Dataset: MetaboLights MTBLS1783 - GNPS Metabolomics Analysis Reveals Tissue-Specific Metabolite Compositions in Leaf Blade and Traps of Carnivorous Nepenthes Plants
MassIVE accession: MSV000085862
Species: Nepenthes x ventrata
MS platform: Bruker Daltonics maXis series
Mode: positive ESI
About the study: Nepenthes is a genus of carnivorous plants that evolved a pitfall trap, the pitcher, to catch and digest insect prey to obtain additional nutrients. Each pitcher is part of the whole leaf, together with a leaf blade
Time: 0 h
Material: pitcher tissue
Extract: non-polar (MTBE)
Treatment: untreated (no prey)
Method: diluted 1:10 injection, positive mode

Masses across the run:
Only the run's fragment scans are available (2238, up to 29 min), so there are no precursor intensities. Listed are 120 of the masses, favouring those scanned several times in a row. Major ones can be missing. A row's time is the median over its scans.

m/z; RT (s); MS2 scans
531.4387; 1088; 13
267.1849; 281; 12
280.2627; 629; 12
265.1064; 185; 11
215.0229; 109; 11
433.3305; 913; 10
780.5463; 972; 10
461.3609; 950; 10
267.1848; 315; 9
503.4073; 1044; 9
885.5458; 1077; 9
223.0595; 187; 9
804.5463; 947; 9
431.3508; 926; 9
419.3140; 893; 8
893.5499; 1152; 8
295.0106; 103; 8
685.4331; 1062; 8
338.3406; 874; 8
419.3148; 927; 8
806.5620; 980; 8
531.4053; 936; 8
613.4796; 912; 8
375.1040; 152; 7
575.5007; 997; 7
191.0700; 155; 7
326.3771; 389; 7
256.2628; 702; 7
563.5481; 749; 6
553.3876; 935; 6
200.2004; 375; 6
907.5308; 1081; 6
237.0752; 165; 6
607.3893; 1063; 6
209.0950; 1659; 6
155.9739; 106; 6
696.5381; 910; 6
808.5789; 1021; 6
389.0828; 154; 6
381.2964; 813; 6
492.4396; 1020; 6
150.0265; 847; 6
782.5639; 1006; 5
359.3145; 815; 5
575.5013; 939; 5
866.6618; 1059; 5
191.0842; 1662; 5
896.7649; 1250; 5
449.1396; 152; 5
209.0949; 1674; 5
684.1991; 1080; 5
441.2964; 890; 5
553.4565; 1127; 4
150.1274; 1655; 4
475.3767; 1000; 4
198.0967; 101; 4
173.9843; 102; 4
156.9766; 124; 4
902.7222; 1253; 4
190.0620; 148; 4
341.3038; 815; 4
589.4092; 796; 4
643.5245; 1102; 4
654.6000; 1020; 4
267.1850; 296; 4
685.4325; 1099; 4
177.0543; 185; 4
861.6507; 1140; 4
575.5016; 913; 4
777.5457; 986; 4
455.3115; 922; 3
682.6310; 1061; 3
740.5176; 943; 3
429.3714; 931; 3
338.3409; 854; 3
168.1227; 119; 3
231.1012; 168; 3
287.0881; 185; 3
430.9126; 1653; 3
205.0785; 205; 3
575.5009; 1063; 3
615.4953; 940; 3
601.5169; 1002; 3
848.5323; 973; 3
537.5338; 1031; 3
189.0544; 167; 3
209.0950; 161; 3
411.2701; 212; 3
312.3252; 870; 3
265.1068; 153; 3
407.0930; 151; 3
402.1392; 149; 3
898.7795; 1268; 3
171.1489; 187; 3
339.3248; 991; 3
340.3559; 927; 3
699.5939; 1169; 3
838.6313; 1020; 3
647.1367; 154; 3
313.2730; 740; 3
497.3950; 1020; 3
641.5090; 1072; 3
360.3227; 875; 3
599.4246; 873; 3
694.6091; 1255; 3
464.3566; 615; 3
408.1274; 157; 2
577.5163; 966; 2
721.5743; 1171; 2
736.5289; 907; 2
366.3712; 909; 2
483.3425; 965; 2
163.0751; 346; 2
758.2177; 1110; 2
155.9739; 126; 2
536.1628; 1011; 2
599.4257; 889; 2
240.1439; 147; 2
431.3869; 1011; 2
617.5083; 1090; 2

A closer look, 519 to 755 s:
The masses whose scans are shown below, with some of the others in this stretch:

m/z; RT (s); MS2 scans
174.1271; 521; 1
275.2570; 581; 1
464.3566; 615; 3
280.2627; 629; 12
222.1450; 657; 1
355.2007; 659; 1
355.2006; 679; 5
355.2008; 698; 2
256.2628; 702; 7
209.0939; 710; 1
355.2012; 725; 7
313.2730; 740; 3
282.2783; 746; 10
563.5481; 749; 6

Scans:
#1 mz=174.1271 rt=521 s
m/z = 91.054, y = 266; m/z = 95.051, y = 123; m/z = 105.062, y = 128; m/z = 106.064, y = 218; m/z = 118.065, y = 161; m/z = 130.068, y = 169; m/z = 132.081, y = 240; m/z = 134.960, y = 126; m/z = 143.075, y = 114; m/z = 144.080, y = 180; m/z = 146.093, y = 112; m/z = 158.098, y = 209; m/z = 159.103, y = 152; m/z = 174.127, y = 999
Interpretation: C12H16N+; most likely C12H15N as [M+H]+. No structure assigned.

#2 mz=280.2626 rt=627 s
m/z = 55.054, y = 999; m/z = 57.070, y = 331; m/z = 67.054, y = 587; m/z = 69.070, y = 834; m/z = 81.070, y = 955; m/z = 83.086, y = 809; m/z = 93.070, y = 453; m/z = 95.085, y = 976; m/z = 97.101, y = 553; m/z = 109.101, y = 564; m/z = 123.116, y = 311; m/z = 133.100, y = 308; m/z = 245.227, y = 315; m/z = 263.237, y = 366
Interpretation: Composition C18H34NO+; not identified further. Class: Fatty Acyls.
Annotated peaks:
  m/z 263.237 C18H31O+
  m/z 245.227 C18H29+
  m/z 133.100 C10H13+
  m/z 123.116 C9H15+
  m/z 109.101 C8H13+
  m/z 97.101 C7H13+
  m/z 95.085 C7H11+
  m/z 93.070 C7H9+
  m/z 83.086 C6H11+
  m/z 81.070 C6H9+
  m/z 69.070 C5H9+
  m/z 67.054 C5H7+
  m/z 57.070 C4H9+
  m/z 55.054 C4H7+

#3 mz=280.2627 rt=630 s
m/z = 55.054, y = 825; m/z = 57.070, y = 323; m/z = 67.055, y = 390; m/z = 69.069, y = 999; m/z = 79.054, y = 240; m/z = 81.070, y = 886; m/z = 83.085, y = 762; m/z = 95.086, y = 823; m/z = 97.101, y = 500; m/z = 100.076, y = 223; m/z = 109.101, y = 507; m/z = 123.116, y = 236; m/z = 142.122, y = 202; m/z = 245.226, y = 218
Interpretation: A weak lead: FA 18:2 amide, C18H33NO, [M+H]+.
Annotated peaks:
  m/z 245.226 C18H29+
  m/z 142.122 C8H16NO+
  m/z 123.116 C9H15+
  m/z 109.101 C8H13+
  m/z 100.076 C5H10NO+
  m/z 97.101 C7H13+
  m/z 95.086 C7H11+
  m/z 83.085 C6H11+
  m/z 81.070 C6H9+
  m/z 79.054 C6H7+
  m/z 69.069 C5H9+
  m/z 67.055 C5H7+
  m/z 57.070 C4H9+
  m/z 55.054 C4H7+

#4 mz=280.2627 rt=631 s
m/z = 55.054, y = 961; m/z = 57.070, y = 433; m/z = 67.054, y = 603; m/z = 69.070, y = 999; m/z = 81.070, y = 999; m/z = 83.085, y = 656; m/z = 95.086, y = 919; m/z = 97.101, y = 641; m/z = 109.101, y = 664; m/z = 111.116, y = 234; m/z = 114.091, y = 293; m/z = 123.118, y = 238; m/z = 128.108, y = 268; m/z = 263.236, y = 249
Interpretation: Composition C18H34NO+; not identified further. Class: Fatty Acyls.
Annotated peaks:
  m/z 263.236 C18H31O+
  m/z 128.108 C7H14NO+
  m/z 123.118 C9H15+
  m/z 114.091 C6H12NO+
  m/z 111.116 C8H15+
  m/z 109.101 C8H13+
  m/z 97.101 C7H13+
  m/z 95.086 C7H11+
  m/z 83.085 C6H11+
  m/z 81.070 C6H9+
  m/z 69.070 C5H9+
  m/z 67.054 C5H7+
  m/z 57.070 C4H9+
  m/z 55.054 C4H7+

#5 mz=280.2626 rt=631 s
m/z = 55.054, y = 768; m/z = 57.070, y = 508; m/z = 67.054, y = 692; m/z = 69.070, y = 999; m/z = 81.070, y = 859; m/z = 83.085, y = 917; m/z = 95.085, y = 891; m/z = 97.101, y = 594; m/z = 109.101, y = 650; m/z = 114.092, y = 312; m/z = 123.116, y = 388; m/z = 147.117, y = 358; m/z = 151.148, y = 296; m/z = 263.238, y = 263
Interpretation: A weak lead: FA 18:2 amide, C18H33NO, [M+H]+.
Annotated peaks:
  m/z 263.238 C18H31O+
  m/z 151.148 C11H19+
  m/z 147.117 C11H15+
  m/z 123.116 C9H15+
  m/z 114.092 C6H12NO+
  m/z 109.101 C8H13+
  m/z 97.101 C7H13+
  m/z 95.085 C7H11+
  m/z 83.085 C6H11+
  m/z 81.070 C6H9+
  m/z 69.070 C5H9+
  m/z 67.054 C5H7+
  m/z 57.070 C4H9+
  m/z 55.054 C4H7+

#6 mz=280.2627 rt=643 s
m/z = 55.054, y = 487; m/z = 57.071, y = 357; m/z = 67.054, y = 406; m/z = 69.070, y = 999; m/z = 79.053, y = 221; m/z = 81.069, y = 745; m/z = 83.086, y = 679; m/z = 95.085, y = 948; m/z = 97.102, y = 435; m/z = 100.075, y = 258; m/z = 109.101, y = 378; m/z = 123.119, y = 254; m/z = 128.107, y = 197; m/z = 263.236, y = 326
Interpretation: A weak lead: FA 18:2 amide, C18H33NO, [M+H]+.
Annotated peaks:
  m/z 263.236 C18H31O+
  m/z 128.107 C7H14NO+
  m/z 109.101 C8H13+
  m/z 100.075 C5H10NO+
  m/z 97.102 C7H13+
  m/z 95.085 C7H11+
  m/z 83.086 C6H11+
  m/z 81.069 C6H9+
  m/z 79.053 C6H7+
  m/z 69.070 C5H9+
  m/z 67.054 C5H7+
  m/z 57.071 C4H9+
  m/z 55.054 C4H7+

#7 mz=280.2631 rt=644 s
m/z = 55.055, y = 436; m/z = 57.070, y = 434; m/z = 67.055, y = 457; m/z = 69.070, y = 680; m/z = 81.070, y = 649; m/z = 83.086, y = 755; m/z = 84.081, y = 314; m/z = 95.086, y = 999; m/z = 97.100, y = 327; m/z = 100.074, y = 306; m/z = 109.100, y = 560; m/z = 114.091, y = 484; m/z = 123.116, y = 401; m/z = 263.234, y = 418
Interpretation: A weak lead: FA 18:2 amide, C18H33NO, [M+H]+.
Annotated peaks:
  m/z 263.234 C18H31O+
  m/z 123.116 C9H15+
  m/z 114.091 C6H12NO+
  m/z 109.100 C8H13+
  m/z 97.100 C7H13+
  m/z 95.086 C7H11+
  m/z 84.081 C5H10N+
  m/z 83.086 C6H11+
  m/z 81.070 C6H9+
  m/z 69.070 C5H9+
  m/z 67.055 C5H7+
  m/z 57.070 C4H9+
  m/z 55.055 C4H7+

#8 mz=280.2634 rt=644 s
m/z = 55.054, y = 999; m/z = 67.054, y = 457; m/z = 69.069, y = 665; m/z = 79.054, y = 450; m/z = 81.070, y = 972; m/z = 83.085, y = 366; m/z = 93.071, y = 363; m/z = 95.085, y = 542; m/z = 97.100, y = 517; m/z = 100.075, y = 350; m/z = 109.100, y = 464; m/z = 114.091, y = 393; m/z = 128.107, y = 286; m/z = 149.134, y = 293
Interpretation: A weak lead: FA 18:2 amide, C18H33NO, [M+H]+.
Annotated peaks:
  m/z 149.134 C11H17+
  m/z 128.107 C7H14NO+
  m/z 114.091 C6H12NO+
  m/z 109.100 C8H13+
  m/z 100.075 C5H10NO+
  m/z 97.100 C7H13+
  m/z 95.085 C7H11+
  m/z 93.071 C7H9+
  m/z 83.085 C6H11+
  m/z 81.070 C6H9+
  m/z 79.054 C6H7+
  m/z 69.069 C5H9+
  m/z 67.054 C5H7+
  m/z 55.054 C4H7+

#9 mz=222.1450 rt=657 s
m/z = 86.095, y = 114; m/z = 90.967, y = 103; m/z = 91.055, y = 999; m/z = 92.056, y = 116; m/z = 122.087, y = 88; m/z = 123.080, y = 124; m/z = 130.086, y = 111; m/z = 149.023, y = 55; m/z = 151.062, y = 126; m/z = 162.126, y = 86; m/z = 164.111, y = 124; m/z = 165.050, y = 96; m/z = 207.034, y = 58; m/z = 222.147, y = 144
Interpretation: Low-mass fragments fit 86.095 C5H12N+.

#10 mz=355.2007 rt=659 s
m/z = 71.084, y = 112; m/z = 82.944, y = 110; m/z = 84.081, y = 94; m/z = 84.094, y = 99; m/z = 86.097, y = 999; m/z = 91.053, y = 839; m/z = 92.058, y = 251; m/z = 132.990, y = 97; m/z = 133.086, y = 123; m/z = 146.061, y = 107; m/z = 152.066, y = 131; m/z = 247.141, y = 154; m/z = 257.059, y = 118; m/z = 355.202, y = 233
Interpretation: Ion formula probably C21H27N2O3+. This scan alone may not settle the call.
Annotated peaks:
  m/z 355.202 C21H27N2O3+ (precursor)
  m/z 91.053 C7H7+
  m/z 86.097 C5H12N+
  m/z 84.081 C5H10N+
  m/z 71.084 C5H11+

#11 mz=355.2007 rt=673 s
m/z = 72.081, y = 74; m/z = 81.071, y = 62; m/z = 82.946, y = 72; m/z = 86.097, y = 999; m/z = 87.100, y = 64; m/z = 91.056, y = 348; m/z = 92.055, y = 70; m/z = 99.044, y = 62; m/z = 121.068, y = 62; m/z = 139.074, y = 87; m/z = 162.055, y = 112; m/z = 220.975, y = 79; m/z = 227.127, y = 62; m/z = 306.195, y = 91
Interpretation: Ion formula probably C21H27N2O3+.
Annotated peaks:
  m/z 162.055 C9H8NO2+
  m/z 139.074 C8H11O2+
  m/z 99.044 C5H7O2+
  m/z 86.097 C5H12N+
  m/z 81.071 C6H9+
  m/z 72.081 C4H10N+

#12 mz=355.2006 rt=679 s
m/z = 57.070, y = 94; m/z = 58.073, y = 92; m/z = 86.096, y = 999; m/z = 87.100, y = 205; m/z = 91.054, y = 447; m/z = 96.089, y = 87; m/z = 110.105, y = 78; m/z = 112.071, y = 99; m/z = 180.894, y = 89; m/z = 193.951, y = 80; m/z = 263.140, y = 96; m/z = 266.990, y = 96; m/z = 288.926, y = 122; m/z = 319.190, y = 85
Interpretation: Ion formula probably C21H27N2O3+.
Annotated peaks:
  m/z 263.140 C14H19N2O3+
  m/z 91.054 C7H7+
  m/z 86.096 C5H12N+
  m/z 57.070 C4H9+

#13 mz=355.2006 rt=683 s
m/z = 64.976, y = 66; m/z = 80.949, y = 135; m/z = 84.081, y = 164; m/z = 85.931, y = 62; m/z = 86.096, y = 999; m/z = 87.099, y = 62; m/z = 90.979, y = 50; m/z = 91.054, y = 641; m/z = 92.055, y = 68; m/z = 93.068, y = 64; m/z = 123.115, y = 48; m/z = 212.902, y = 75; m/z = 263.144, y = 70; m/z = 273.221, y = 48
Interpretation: Ion formula probably C21H27N2O3+. This scan alone may not settle the call.
Annotated peaks:
  m/z 263.144 C19H19O+
  m/z 91.054 C7H7+
  m/z 86.096 C5H12N+
  m/z 84.081 C5H10N+

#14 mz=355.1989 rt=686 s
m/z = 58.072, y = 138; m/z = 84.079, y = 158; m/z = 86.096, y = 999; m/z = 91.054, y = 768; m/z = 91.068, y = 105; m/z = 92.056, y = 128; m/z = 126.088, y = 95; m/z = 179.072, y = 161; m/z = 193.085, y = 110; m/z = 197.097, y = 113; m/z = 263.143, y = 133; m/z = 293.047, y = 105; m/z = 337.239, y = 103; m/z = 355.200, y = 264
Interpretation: Ion formula probably C21H27N2O3+. This scan alone may not settle the call.
Annotated peaks:
  m/z 355.200 C21H27N2O3+ (precursor)
  m/z 263.143 C19H19O+
  m/z 197.097 C14H13O+
  m/z 193.085 C11H13O3+
  m/z 91.054 C7H7+
  m/z 86.096 C5H12N+
  m/z 84.079 C5H10N+

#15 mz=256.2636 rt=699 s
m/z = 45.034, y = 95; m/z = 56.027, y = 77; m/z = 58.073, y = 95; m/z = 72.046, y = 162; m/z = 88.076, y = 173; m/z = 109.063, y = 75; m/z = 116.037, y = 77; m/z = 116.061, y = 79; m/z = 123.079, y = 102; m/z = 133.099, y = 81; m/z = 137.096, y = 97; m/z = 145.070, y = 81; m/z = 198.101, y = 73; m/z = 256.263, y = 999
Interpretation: Composition C16H34NO+; not identified further. This scan alone may not settle the call.

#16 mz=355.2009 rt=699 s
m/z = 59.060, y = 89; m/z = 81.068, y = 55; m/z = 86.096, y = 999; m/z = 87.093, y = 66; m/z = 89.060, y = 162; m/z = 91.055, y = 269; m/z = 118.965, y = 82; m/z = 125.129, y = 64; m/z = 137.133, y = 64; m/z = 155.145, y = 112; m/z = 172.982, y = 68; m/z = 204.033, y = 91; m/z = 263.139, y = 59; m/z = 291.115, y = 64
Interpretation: Composition C21H27N2O3+; not identified further.
Annotated peaks:
  m/z 263.139 C14H19N2O3+
  m/z 137.133 C10H17+
  m/z 91.055 C7H7+
  m/z 86.096 C5H12N+
  m/z 59.060 C2H7N2+

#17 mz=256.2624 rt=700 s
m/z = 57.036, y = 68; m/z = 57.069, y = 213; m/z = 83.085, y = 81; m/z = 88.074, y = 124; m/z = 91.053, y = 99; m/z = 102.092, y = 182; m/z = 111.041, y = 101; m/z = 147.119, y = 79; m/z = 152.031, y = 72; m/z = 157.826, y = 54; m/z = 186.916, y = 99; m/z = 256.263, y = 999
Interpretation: C16H34NO+; most likely C16H33NO as [M+H]+. No structure assigned.

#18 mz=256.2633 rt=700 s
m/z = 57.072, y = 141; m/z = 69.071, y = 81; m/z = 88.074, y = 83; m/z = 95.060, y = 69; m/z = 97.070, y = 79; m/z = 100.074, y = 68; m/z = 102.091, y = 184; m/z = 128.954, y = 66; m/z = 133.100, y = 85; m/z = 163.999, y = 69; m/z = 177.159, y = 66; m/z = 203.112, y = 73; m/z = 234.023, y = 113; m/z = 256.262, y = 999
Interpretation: C16H34NO+; most likely C16H33NO as [M+H]+. No structure assigned.

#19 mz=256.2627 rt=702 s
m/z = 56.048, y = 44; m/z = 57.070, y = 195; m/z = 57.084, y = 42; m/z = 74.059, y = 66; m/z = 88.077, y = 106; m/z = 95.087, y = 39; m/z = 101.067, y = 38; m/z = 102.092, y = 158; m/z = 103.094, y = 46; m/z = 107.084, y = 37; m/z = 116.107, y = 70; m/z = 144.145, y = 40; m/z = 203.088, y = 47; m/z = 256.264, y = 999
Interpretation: Likely Palmitamide, CCCCCCCCCCCCCCCC(N)=O or a close isomer (C16H33NO, [M+H]+). Class: Fatty Acyls.
Chance of each structure for C16H33NO [M+H]+:
  Palmitamide, CCCCCCCCCCCCCCCC(N)=O, p=0.26
  not listed, p=0.74
Annotated peaks:
  m/z 256.264 C16H34NO+ (precursor)
  m/z 116.107 C6H14NO+
  m/z 107.084 C8H11+
  m/z 102.092 C5H12NO+
  m/z 88.077 C4H10NO+
  m/z 74.059 C3H8NO+
  m/z 57.070 C4H9+

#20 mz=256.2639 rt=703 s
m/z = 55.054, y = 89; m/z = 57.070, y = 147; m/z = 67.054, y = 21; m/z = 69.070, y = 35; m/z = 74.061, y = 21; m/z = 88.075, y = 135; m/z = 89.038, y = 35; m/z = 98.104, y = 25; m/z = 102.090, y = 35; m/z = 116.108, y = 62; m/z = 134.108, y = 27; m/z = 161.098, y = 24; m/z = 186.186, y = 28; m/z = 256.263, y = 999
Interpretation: [M+H]+ of C16H33NO; a weak lead is Palmitamide, CCCCCCCCCCCCCCCC(N)=O or something close to it. Class: Fatty Acyls.
Chance of each structure for C16H33NO [M+H]+:
  Palmitamide, CCCCCCCCCCCCCCCC(N)=O, p=0.36
  amylamine-C11:0, CCCCCCCCCCC(=O)NCCCCC, p=0.04
  not listed, p=0.60
Annotated peaks:
  m/z 256.263 C16H34NO+ (precursor)
  m/z 186.186 C11H24NO+
  m/z 102.090 C5H12NO+
  m/z 88.075 C4H10NO+
  m/z 74.061 C3H8NO+
  m/z 69.070 C5H9+
  m/z 67.054 C5H7+
  m/z 57.070 C4H9+
  m/z 55.054 C4H7+

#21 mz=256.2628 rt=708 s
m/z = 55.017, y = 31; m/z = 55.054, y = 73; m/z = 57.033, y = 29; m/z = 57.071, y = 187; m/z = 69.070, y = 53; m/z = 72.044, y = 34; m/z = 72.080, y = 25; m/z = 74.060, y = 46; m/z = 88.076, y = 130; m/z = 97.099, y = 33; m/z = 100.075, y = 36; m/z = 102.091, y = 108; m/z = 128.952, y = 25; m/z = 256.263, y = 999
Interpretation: C16H34NO+; most likely C16H33NO as [M+H]+. No structure assigned.
Chance of each structure for C16H33NO [M+H]+:
  Palmitamide, CCCCCCCCCCCCCCCC(N)=O, p=0.20
  not listed, p=0.80
Annotated peaks:
  m/z 256.263 C16H34NO+ (precursor)
  m/z 102.091 C5H12NO+
  m/z 100.075 C5H10NO+
  m/z 88.076 C4H10NO+
  m/z 74.060 C3H8NO+
  m/z 72.080 C4H10N+
  m/z 72.044 C3H6NO+
  m/z 69.070 C5H9+
  m/z 57.071 C4H9+
  m/z 57.033 C3H5O+
  m/z 55.054 C4H7+
  m/z 55.017 C3H3O+

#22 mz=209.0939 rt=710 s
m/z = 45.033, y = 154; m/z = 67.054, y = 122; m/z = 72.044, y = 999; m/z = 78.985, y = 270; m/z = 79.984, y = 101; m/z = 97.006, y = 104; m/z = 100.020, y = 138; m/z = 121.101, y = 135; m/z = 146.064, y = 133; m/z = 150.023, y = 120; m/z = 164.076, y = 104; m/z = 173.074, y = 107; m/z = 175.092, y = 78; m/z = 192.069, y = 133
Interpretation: Neutral losses: NH3 to 192.069, 2 H2O to 173.074. Ranked ion formulas (unconfirmed): C7H17N2O3S+, score 0.75. The first would be C7H16N2O3S as [M+H]+. Assuming C7H17N2O3S+: assigned ions: 192.069 C7H14NO3S+, 173.074 C7H13N2OS+, 146.064 C6H12NOS+, 100.020 C4H6NS+, 78.985 CH3O2S+, 72.044 C3H6NO+, 67.054 C5H7+, 45.033 C2H5O+.

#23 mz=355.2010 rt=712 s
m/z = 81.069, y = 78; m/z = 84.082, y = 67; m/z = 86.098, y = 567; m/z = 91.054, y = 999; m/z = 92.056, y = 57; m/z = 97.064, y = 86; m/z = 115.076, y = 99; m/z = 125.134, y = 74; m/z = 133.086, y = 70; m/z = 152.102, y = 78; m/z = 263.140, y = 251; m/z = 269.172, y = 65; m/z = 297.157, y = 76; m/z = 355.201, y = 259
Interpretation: Ion formula probably C21H27N2O3+. This scan alone may not settle the call.
Annotated peaks:
  m/z 355.201 C21H27N2O3+ (precursor)
  m/z 297.157 C18H21N2O2+
  m/z 263.140 C14H19N2O3+
  m/z 115.076 C6H11O2+
  m/z 97.064 C6H9O+
  m/z 91.054 C7H7+
  m/z 81.069 C6H9+

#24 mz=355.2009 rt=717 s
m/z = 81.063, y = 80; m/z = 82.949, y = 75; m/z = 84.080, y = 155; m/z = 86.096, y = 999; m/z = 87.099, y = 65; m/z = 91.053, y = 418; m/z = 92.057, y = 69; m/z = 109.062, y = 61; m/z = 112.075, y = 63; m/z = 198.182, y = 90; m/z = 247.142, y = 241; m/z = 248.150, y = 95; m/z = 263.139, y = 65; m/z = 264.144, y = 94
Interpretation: Ion formula probably C21H27N2O3+. This scan alone may not settle the call.
Annotated peaks:
  m/z 263.139 C14H19N2O3+
  m/z 247.142 C14H19N2O2+
  m/z 112.075 C6H10NO+
  m/z 109.062 C2H9N2O3+
  m/z 91.053 C7H7+
  m/z 86.096 C5H12N+
  m/z 84.080 C5H10N+

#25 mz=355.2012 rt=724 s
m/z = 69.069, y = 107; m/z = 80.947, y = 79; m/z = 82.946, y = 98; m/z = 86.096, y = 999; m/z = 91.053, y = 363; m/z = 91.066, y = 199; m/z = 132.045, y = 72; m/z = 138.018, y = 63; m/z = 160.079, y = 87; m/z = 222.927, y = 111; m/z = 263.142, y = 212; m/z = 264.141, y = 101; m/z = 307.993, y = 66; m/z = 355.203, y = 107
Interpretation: Composition C21H27N2O3+; not identified further. This scan alone may not settle the call.
Annotated peaks:
  m/z 355.203 C21H27N2O3+ (precursor)
  m/z 263.142 C19H19O+
  m/z 138.018 C6H4NO3+
  m/z 132.045 C8H6NO+
  m/z 91.053 C7H7+
  m/z 86.096 C5H12N+
  m/z 69.069 C5H9+

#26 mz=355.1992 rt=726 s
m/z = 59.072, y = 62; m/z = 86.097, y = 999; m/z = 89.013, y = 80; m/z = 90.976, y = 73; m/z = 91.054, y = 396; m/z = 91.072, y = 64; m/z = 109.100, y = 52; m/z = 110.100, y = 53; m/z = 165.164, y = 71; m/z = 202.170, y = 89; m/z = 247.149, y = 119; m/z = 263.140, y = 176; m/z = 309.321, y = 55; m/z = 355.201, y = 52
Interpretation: Ion formula probably C21H27N2O3+. This scan alone may not settle the call.
Annotated peaks:
  m/z 355.201 C21H27N2O3+ (precursor)
  m/z 263.140 C14H19N2O3+
  m/z 247.149 C19H19+
  m/z 165.164 C12H21+
  m/z 109.100 C8H13+
  m/z 91.054 C7H7+
  m/z 86.097 C5H12N+

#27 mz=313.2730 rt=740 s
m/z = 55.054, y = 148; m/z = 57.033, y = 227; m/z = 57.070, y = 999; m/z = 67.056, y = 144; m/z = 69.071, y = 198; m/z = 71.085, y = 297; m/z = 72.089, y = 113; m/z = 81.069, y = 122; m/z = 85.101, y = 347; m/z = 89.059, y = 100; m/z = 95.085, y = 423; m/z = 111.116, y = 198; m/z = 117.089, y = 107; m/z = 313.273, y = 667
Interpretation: Composition C19H37O3+; not identified further. Class: Glycerolipids.
Annotated peaks:
  m/z 313.273 C19H37O3+ (precursor)
  m/z 111.116 C8H15+
  m/z 95.085 C7H11+
  m/z 85.101 C6H13+
  m/z 81.069 C6H9+
  m/z 71.085 C5H11+
  m/z 69.071 C5H9+
  m/z 57.070 C4H9+
  m/z 57.033 C3H5O+
  m/z 55.054 C4H7+

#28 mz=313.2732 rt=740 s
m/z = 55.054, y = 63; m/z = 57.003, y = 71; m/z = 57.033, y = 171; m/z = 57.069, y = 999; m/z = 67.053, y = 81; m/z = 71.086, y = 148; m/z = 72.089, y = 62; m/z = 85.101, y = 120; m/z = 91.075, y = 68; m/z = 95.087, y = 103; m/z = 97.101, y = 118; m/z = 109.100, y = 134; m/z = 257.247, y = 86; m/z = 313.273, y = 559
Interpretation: Composition C19H37O3+; not identified further.
Annotated peaks:
  m/z 313.273 C19H37O3+ (precursor)
  m/z 257.247 C16H33O2+
  m/z 109.100 C8H13+
  m/z 97.101 C7H13+
  m/z 95.087 C7H11+
  m/z 91.075 C4H11O2+
  m/z 85.101 C6H13+
  m/z 71.086 C5H11+
  m/z 67.053 C5H7+
  m/z 57.069 C4H9+
  m/z 57.033 C3H5O+
  m/z 55.054 C4H7+

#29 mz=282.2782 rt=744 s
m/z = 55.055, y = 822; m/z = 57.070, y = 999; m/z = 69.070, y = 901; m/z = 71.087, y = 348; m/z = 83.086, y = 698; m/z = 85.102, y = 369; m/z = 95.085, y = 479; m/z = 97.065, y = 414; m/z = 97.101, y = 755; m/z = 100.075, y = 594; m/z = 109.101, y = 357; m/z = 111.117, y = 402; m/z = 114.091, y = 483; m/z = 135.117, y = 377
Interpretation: FA 18:1 amide, C18H35NO, [M+H]+ (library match). Compound class: fatty acid amide.
Annotated peaks:
  m/z 135.117 C10H15+
  m/z 114.091 C6H12NO+
  m/z 111.117 C8H15+
  m/z 109.101 C8H13+
  m/z 100.075 C5H10NO+
  m/z 97.101 C7H13+
  m/z 97.065 C6H9O+
  m/z 95.085 C7H11+
  m/z 85.102 C6H13+
  m/z 83.086 C6H11+
  m/z 71.087 C5H11+
  m/z 69.070 C5H9+
  m/z 57.070 C4H9+
  m/z 55.055 C4H7+

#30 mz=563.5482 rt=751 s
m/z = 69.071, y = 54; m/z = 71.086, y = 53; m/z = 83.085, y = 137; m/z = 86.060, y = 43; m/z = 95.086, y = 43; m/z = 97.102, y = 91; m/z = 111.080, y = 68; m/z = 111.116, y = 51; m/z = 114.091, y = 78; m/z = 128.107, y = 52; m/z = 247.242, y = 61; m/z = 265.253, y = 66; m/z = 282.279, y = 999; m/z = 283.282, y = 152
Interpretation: Elutes with scan 29, and together they fit one molecule, C18H35NO, as [M+H]+ there and [2M+H]+ here. The ion is then C36H71N2O2+.
Annotated peaks:
  m/z 282.279 C18H36NO+
  m/z 265.253 C18H33O+
  m/z 247.242 C18H31+
  m/z 128.107 C7H14NO+
  m/z 114.091 C6H12NO+
  m/z 111.116 C8H15+
  m/z 111.080 C7H11O+
  m/z 97.102 C7H13+
  m/z 95.086 C7H11+
  m/z 86.060 C4H8NO+
  m/z 83.085 C6H11+
  m/z 71.086 C5H11+
  m/z 69.071 C5H9+

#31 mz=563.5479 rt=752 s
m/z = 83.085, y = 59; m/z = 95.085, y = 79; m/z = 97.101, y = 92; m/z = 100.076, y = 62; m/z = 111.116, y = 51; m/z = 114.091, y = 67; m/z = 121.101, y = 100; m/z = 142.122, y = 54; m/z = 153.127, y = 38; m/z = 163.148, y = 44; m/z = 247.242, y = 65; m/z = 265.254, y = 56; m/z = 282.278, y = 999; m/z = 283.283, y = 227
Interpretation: Appears at about the same time as scan 29, and the two masses fit one molecule, C18H35NO, as [M+H]+ there and [2M+H]+ here. That would make the ion C36H71N2O2+.
Annotated peaks:
  m/z 282.278 C18H36NO+
  m/z 265.254 C18H33O+
  m/z 247.242 C18H31+
  m/z 163.148 C12H19+
  m/z 142.122 C8H16NO+
  m/z 121.101 C9H13+
  m/z 114.091 C6H12NO+
  m/z 111.116 C8H15+
  m/z 100.076 C5H10NO+
  m/z 97.101 C7H13+
  m/z 95.085 C7H11+
  m/z 83.085 C6H11+

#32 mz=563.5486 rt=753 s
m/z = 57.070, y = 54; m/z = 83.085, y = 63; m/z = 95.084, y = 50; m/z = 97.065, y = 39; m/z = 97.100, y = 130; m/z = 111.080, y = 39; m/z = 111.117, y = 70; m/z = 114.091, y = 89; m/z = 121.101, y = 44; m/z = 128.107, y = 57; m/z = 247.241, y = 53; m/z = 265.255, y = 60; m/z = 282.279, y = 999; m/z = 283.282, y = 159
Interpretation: Appears at about the same time as scan 29, and the two masses fit one molecule, C18H35NO, as [M+H]+ there and [2M+H]+ here. That would make the ion C36H71N2O2+.
Annotated peaks:
  m/z 282.279 C18H36NO+
  m/z 247.241 C18H31+
  m/z 128.107 C7H14NO+
  m/z 121.101 C9H13+
  m/z 114.091 C6H12NO+
  m/z 111.117 C8H15+
  m/z 97.100 C7H13+
  m/z 95.084 C7H11+
  m/z 83.085 C6H11+
  m/z 57.070 C4H9+

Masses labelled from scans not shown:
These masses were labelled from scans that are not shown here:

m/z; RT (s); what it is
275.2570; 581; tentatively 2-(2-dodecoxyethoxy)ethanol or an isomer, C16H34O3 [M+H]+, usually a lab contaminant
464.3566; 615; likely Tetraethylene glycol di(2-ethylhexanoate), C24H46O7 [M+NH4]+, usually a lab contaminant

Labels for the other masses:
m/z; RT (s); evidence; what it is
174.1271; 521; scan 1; probably C12H15N [M+H]+
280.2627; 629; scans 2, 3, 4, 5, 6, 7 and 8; tentatively FA 18:2 amide, C18H33NO [M+H]+
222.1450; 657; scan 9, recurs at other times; unlabelled (perhaps background, or a peak's tail)
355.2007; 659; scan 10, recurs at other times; tentatively C21H27N2O3+ (perhaps background, or a peak's tail)
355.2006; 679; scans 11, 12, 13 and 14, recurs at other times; tentatively C21H27N2O3+ (perhaps background, or a peak's tail)
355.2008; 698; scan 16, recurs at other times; C21H27N2O3+ (perhaps background, or a peak's tail)
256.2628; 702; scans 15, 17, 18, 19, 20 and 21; likely Palmitamide or an isomer, C16H33NO [M+H]+, usually a lab contaminant
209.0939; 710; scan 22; unlabelled
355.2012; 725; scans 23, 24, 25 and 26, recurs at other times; tentatively C21H27N2O3+ (perhaps background, or a peak's tail)
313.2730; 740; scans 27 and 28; C19H37O3+
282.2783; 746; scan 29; putatively FA 18:1 amide, C18H35NO [M+H]+, usually a lab contaminant
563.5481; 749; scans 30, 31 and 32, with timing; probably [2M+H]+ of the molecule that gives 282.2783 (putatively FA 18:1 amide), usually a lab contaminant

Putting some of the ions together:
- At 746 s, 2 masses probably come from one molecule, putatively FA 18:1 amide (C18H35NO), usually a lab contaminant: 282.2783 [M+H]+ and 563.5481 [2M+H]+.